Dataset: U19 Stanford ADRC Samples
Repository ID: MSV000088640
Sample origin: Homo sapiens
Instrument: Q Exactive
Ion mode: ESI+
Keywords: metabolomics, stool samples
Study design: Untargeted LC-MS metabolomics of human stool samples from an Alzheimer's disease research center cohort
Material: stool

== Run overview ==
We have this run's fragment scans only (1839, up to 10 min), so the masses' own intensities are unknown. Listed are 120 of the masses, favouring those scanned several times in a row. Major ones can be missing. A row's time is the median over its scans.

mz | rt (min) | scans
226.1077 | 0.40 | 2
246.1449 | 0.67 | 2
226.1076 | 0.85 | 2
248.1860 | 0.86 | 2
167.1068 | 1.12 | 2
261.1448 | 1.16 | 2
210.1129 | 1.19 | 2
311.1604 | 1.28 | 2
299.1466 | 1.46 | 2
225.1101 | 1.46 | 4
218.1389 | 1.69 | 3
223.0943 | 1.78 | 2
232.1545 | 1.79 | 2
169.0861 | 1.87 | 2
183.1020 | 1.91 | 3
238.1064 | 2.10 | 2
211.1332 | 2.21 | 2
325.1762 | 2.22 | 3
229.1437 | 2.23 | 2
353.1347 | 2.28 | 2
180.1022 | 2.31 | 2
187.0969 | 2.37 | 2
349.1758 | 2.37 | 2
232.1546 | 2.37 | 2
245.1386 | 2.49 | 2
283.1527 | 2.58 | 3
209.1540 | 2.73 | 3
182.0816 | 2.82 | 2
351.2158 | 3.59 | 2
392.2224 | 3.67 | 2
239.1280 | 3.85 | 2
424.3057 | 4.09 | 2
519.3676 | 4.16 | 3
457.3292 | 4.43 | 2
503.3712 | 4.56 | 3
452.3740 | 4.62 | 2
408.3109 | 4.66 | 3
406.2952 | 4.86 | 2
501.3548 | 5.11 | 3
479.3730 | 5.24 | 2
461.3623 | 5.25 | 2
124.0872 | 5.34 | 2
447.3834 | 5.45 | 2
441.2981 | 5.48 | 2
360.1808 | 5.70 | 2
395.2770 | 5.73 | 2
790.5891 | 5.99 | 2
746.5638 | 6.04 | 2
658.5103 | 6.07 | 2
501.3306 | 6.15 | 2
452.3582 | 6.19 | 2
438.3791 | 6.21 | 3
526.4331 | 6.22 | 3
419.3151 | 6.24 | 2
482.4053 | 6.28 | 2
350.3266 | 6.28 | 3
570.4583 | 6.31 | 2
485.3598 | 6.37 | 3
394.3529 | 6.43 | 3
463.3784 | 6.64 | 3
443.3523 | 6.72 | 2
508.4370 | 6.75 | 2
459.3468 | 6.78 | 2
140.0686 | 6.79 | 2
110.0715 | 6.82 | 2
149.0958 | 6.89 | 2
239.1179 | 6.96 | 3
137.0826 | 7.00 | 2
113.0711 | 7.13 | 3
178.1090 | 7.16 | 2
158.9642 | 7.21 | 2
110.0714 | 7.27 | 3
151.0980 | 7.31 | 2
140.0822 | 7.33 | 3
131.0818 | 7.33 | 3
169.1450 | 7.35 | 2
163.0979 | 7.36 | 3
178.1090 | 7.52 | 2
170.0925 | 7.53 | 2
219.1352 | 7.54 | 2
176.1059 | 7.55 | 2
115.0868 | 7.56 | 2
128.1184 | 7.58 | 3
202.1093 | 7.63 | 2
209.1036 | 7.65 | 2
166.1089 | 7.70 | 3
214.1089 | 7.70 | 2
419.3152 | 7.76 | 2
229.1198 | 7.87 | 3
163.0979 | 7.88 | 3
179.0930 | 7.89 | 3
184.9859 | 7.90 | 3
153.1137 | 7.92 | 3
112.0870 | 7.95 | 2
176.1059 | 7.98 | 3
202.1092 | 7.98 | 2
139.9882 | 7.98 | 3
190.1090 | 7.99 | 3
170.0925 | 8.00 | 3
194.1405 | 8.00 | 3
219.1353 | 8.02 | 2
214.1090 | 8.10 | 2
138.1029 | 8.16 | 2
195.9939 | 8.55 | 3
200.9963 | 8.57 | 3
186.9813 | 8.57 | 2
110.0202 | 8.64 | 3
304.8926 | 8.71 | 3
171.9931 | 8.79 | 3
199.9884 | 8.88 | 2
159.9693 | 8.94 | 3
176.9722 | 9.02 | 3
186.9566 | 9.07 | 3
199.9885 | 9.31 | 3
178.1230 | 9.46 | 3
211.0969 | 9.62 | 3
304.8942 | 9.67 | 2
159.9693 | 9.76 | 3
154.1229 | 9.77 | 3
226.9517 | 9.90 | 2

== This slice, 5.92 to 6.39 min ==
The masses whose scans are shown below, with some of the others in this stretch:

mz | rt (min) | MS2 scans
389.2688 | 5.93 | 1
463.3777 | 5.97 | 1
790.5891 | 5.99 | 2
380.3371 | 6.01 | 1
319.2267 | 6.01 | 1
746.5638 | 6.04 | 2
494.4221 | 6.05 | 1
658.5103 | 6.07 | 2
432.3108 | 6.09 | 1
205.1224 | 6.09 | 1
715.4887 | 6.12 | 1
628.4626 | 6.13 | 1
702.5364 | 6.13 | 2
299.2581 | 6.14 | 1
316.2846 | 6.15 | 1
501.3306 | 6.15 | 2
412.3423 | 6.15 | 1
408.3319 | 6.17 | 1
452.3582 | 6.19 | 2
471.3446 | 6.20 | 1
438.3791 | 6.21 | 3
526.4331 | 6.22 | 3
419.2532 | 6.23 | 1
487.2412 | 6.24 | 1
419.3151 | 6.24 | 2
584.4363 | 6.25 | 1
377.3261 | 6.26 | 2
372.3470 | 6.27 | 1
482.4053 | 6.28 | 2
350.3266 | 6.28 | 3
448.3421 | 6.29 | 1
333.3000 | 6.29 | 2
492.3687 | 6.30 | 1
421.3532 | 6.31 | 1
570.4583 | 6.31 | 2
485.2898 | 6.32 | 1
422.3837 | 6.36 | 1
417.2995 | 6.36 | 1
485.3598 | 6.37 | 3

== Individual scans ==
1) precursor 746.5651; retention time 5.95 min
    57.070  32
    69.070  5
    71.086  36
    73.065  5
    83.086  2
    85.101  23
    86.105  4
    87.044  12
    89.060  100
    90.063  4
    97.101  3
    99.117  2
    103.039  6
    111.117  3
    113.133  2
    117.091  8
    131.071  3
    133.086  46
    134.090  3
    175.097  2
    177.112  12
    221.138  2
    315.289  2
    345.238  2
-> C37H80NO13+; most likely C37H76O13 as [M+NH4]+. No structure assigned. Likely class: Organooxygen compounds.

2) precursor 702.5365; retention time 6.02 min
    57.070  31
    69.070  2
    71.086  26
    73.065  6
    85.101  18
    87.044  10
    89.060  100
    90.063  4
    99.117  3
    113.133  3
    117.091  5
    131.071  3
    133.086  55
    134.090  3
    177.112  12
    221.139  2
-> Assigned product ions: 133.086 C6H13O3+, 89.060 C4H9O2+. C35H76NO12+; most likely C35H72O12 as [M+NH4]+. No structure assigned. Likely class: Organooxygen compounds.

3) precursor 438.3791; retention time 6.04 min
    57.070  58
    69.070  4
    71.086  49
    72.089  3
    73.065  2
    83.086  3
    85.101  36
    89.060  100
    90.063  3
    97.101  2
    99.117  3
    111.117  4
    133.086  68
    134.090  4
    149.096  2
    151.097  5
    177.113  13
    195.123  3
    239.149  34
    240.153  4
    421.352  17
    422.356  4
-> Peaks explained: 421.352 C23H49O6+, 239.149 C10H23O6+, 151.097 C6H15O4+, 85.101 C6H13+, 71.086 C5H11+, 57.070 C4H9+. C23H52NO6+; most likely C23H48O6 as [M+NH4]+. No structure assigned.

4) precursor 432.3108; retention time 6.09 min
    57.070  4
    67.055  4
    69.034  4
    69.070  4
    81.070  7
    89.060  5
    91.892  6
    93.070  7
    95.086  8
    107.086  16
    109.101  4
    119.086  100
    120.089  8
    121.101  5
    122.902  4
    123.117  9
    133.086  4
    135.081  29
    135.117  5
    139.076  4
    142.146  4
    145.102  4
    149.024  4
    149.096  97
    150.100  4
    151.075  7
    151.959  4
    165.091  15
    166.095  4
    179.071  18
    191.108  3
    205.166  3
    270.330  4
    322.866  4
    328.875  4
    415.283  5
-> Peaks explained: 179.071 C10H11O3+, 165.091 C10H13O2+, 149.096 C10H13O+, 135.081 C9H11O+, 119.086 C9H11+, 107.086 C8H11+. Tentative composition C26H42NO4+.

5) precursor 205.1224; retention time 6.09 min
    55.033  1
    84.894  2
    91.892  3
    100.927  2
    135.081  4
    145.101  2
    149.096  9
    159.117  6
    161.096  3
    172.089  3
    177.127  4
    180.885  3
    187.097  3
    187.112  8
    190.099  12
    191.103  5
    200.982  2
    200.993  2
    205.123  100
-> Mass differences fit H2O to 187.112, CO to 177.127, CH2O2 to 159.117, C2H4O2 to 145.101. Assigned ions: 187.112 C13H15O+, 177.127 C12H17O+, 161.096 C11H13O+, 159.117 C12H15+, 149.096 C10H13O+, 135.081 C9H11O+. C13H17O2+; most likely C13H16O2 as [M+H]+. No structure assigned.
Candidates for C13H16O2 [M+H]+, with the chance of each:
29% 2,5,7,8-tetramethyl-2H-chromen-6-ol, Cc1c(C)c2c(c(C)c1O)C=CC(C)O2
4% 8-hydroxy-3,5,7-trimethyl-3,4-dihydro-2H-naphthalen-1-one, Cc1cc(C)c2c(c1O)C(=O)CC(C)C2
67% other

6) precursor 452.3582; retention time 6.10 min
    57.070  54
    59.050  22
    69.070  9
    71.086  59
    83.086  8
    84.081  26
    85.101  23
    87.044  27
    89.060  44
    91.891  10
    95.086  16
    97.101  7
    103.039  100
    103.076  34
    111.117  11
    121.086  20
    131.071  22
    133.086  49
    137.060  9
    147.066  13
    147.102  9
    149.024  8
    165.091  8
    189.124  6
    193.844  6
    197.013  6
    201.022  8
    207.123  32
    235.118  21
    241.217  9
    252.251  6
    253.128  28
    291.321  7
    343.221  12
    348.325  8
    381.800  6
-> Peaks explained: 103.039 C4H7O3+, 71.086 C5H11+. The ion is C23H50NO7+. Likely class: Carboxylic acids and derivatives.

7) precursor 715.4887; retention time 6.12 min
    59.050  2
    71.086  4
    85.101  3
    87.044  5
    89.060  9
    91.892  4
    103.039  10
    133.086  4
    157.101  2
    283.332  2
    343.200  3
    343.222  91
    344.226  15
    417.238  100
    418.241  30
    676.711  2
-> Low-mass fragments fit 103.039 C4H7O3+, 89.060 C4H9O2+. No formula scored well. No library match.

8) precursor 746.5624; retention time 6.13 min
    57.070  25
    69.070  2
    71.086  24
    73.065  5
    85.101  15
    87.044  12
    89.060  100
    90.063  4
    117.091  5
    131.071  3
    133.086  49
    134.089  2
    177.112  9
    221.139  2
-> Assigned product ions: 133.086 C6H13O3+, 89.060 C4H9O2+, 57.070 C4H9+. C37H80NO13+; most likely C37H76O13 as [M+NH4]+. No structure assigned. Likely class: Organooxygen compounds.

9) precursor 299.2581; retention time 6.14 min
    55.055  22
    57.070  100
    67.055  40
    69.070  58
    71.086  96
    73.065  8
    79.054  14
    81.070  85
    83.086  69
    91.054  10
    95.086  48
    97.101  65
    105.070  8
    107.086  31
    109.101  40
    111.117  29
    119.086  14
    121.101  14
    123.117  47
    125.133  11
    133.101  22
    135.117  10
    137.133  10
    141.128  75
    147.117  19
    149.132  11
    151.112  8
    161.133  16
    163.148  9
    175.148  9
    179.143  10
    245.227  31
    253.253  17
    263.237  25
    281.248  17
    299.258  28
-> The ion is C18H35O3+. Likely class: Fatty Acyls.

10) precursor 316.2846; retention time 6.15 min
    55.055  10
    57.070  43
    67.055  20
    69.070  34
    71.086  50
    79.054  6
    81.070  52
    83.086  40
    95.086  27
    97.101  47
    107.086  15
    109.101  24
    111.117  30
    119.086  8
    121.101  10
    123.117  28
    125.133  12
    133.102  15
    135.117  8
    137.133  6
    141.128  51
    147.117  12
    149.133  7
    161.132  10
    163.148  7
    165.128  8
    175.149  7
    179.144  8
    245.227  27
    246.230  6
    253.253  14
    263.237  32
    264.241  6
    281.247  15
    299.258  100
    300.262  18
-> Assigned ions: 299.258 C18H35O3+, 97.101 C7H13+, 83.086 C6H11+, 81.070 C6H9+, 71.086 C5H11+, 57.070 C4H9+. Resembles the [M+NH4]+ spectrum of Neodihydroprotolichesterinic acid (CC1C(=O)OC(CCCCCCCCCC(C)(C)C)C1C(=O)O, m/z 344.2795); the precursor differs by -CO. 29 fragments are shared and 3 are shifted. Likely C18H34O3, observed as [M+NH4]+. The formula is firmer than the structure.

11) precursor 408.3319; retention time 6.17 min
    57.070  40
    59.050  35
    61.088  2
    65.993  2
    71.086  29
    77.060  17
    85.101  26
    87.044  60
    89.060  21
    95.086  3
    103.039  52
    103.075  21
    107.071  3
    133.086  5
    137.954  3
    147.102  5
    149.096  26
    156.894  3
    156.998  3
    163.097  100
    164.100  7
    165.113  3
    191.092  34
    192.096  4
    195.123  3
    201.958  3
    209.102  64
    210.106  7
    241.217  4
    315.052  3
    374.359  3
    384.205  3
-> Fragment formulas: 209.102 C8H17O6+, 163.097 C7H15O4+. C21H46NO6+; most likely C21H42O6 as [M+NH4]+. No structure assigned. Likely class: Carboxylic acids and derivatives.

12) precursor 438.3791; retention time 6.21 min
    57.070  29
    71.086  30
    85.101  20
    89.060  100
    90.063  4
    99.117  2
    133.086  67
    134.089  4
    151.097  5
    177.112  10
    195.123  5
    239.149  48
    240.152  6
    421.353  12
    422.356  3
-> Fragment formulas: 421.353 C23H49O6+, 239.149 C10H23O6+, 151.097 C6H15O4+, 85.101 C6H13+, 71.086 C5H11+, 57.070 C4H9+. C23H52NO6+; most likely C23H48O6 as [M+NH4]+. No structure assigned. Likely class: Organooxygen compounds.

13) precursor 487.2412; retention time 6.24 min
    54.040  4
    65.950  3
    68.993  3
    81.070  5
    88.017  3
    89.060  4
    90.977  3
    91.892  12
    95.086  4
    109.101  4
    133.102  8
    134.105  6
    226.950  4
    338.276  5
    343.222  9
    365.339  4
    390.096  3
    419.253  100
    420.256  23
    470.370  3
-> Low-mass fragments fit 133.102 C10H13+. Ranked ion formulas (unconfirmed): C30H35N2O2S+ 0.17. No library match.

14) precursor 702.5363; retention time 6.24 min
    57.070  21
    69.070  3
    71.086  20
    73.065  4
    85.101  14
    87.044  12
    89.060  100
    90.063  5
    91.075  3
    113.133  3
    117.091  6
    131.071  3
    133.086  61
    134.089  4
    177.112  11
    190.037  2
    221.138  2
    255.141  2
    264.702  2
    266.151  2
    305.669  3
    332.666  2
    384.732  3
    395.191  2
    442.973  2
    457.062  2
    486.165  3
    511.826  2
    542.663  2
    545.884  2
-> Assigned ions: 133.086 C6H13O3+, 89.060 C4H9O2+, 71.086 C5H11+, 57.070 C4H9+. C35H76NO12+; most likely C35H72O12 as [M+NH4]+. No structure assigned. Likely class: Organooxygen compounds.

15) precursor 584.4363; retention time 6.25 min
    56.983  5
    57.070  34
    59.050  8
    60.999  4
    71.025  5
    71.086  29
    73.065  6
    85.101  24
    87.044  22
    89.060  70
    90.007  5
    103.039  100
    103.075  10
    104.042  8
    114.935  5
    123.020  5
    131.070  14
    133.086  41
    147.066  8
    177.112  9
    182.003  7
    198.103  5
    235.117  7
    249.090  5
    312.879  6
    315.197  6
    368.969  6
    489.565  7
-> Peaks explained: 133.086 C6H13O3+, 103.039 C4H7O3+, 89.060 C4H9O2+, 85.101 C6H13+, 71.086 C5H11+, 57.070 C4H9+. C29H62NO10+; most likely C29H58O10 as [M+NH4]+. No structure assigned. Likely class: Carboxylic acids and derivatives.
Candidates for C29H58O10 [M+NH4]+, with the chance of each:
50% CCCCCCCCCCCCCOCCOCCOCCOCCOCCOCCOCCOCC(=O)O
50% other

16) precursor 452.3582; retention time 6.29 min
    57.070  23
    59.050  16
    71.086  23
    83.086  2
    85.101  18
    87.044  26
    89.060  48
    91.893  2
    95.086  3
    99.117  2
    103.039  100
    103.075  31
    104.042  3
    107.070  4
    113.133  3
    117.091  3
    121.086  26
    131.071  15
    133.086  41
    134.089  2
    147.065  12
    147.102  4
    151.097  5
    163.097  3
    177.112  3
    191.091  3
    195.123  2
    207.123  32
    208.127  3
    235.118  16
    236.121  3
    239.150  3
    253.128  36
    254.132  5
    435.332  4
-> Fragments: 103.039 C4H7O3+, 89.060 C4H9O2+. C23H50NO7+; most likely C23H46O7 as [M+NH4]+. No structure assigned. Likely class: Carboxylic acids and derivatives.

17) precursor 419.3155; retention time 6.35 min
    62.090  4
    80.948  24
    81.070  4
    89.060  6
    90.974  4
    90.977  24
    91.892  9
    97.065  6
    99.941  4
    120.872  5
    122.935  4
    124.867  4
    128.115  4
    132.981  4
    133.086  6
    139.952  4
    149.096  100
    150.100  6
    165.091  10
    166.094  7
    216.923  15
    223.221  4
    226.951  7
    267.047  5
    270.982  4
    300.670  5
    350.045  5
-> Assigned ions: 165.091 C10H13O2+, 149.096 C10H13O+, 97.065 C6H9O+, 81.070 C6H9+. Tentative composition C26H43O4+.
Candidates for C26H42O4 [M+H]+, with the chance of each:
23% Maxacalcitol, C=C1C(=CC=C2CCCC3(C)C2CCC3C(C)OCCC(C)(C)O)CC(O)CC1O
77% other

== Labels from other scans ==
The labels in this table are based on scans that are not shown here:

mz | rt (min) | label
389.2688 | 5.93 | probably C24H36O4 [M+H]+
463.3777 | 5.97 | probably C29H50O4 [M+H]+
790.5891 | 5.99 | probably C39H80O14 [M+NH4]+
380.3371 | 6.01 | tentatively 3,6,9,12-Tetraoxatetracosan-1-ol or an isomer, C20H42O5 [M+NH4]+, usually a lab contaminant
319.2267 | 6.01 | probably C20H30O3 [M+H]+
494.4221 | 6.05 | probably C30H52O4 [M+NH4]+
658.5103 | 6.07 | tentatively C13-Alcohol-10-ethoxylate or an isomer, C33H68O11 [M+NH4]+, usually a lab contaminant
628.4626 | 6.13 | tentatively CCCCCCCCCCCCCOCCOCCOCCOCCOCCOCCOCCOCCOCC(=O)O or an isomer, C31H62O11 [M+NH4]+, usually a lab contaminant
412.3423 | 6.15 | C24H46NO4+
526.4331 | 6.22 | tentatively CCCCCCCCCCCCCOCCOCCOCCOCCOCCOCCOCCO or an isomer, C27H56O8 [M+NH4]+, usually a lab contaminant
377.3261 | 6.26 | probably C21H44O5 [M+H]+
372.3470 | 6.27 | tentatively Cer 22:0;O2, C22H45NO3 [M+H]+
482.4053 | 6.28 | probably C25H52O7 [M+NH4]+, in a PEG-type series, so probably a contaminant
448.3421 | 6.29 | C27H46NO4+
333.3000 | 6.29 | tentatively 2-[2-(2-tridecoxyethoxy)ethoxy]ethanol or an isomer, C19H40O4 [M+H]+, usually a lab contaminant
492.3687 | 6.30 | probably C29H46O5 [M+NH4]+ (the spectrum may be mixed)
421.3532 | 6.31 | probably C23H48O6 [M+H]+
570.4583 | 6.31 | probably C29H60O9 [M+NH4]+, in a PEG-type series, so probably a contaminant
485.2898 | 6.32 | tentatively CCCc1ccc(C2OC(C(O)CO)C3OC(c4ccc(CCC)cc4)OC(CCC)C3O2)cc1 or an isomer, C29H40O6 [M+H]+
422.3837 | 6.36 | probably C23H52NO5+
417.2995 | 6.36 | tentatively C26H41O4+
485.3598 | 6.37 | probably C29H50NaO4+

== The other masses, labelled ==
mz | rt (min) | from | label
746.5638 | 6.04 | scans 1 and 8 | probably C37H76O13 [M+NH4]+
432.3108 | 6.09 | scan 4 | tentatively C26H42NO4+
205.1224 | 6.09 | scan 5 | probably C13H16O2 [M+H]+
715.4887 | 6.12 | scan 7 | unlabelled
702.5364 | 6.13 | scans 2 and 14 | probably C35H72O12 [M+NH4]+
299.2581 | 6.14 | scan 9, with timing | probably [M+H]+ of the molecule that gives 316.2846 (C18H34O3)
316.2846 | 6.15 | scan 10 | probably C18H34O3 [M+NH4]+
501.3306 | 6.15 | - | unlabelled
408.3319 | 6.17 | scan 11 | probably C21H42O6 [M+NH4]+, in a PEG-type series, so probably a contaminant
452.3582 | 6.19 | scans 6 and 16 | probably C23H46O7 [M+NH4]+, in a PEG-type series, so probably a contaminant
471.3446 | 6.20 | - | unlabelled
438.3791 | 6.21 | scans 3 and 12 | probably C23H48O6 [M+NH4]+, in a PEG-type series, so probably a contaminant
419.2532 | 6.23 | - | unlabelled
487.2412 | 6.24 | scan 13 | unlabelled
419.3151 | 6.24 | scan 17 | tentatively C26H43O4+
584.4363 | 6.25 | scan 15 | probably C29H58O10 [M+NH4]+, in a PEG-type series, so probably a contaminant
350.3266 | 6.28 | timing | probably [M+NH4]+ of the molecule that gives 333.3000 (tentatively 2-[2-(2-tridecoxyethoxy)ethoxy]ethanol or an isomer), usually a lab contaminant

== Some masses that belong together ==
- At 6.15 min, 2 masses probably come from one molecule, C18H34O3: 316.2846 [M+NH4]+ and 299.2581 [M+H]+.
- At 6.29 min, 2 masses probably come from one molecule, tentatively 2-[2-(2-tridecoxyethoxy)ethoxy]ethanol or an isomer (C19H40O4), usually a lab contaminant: 333.3000 [M+H]+ and 350.3266 [M+NH4]+.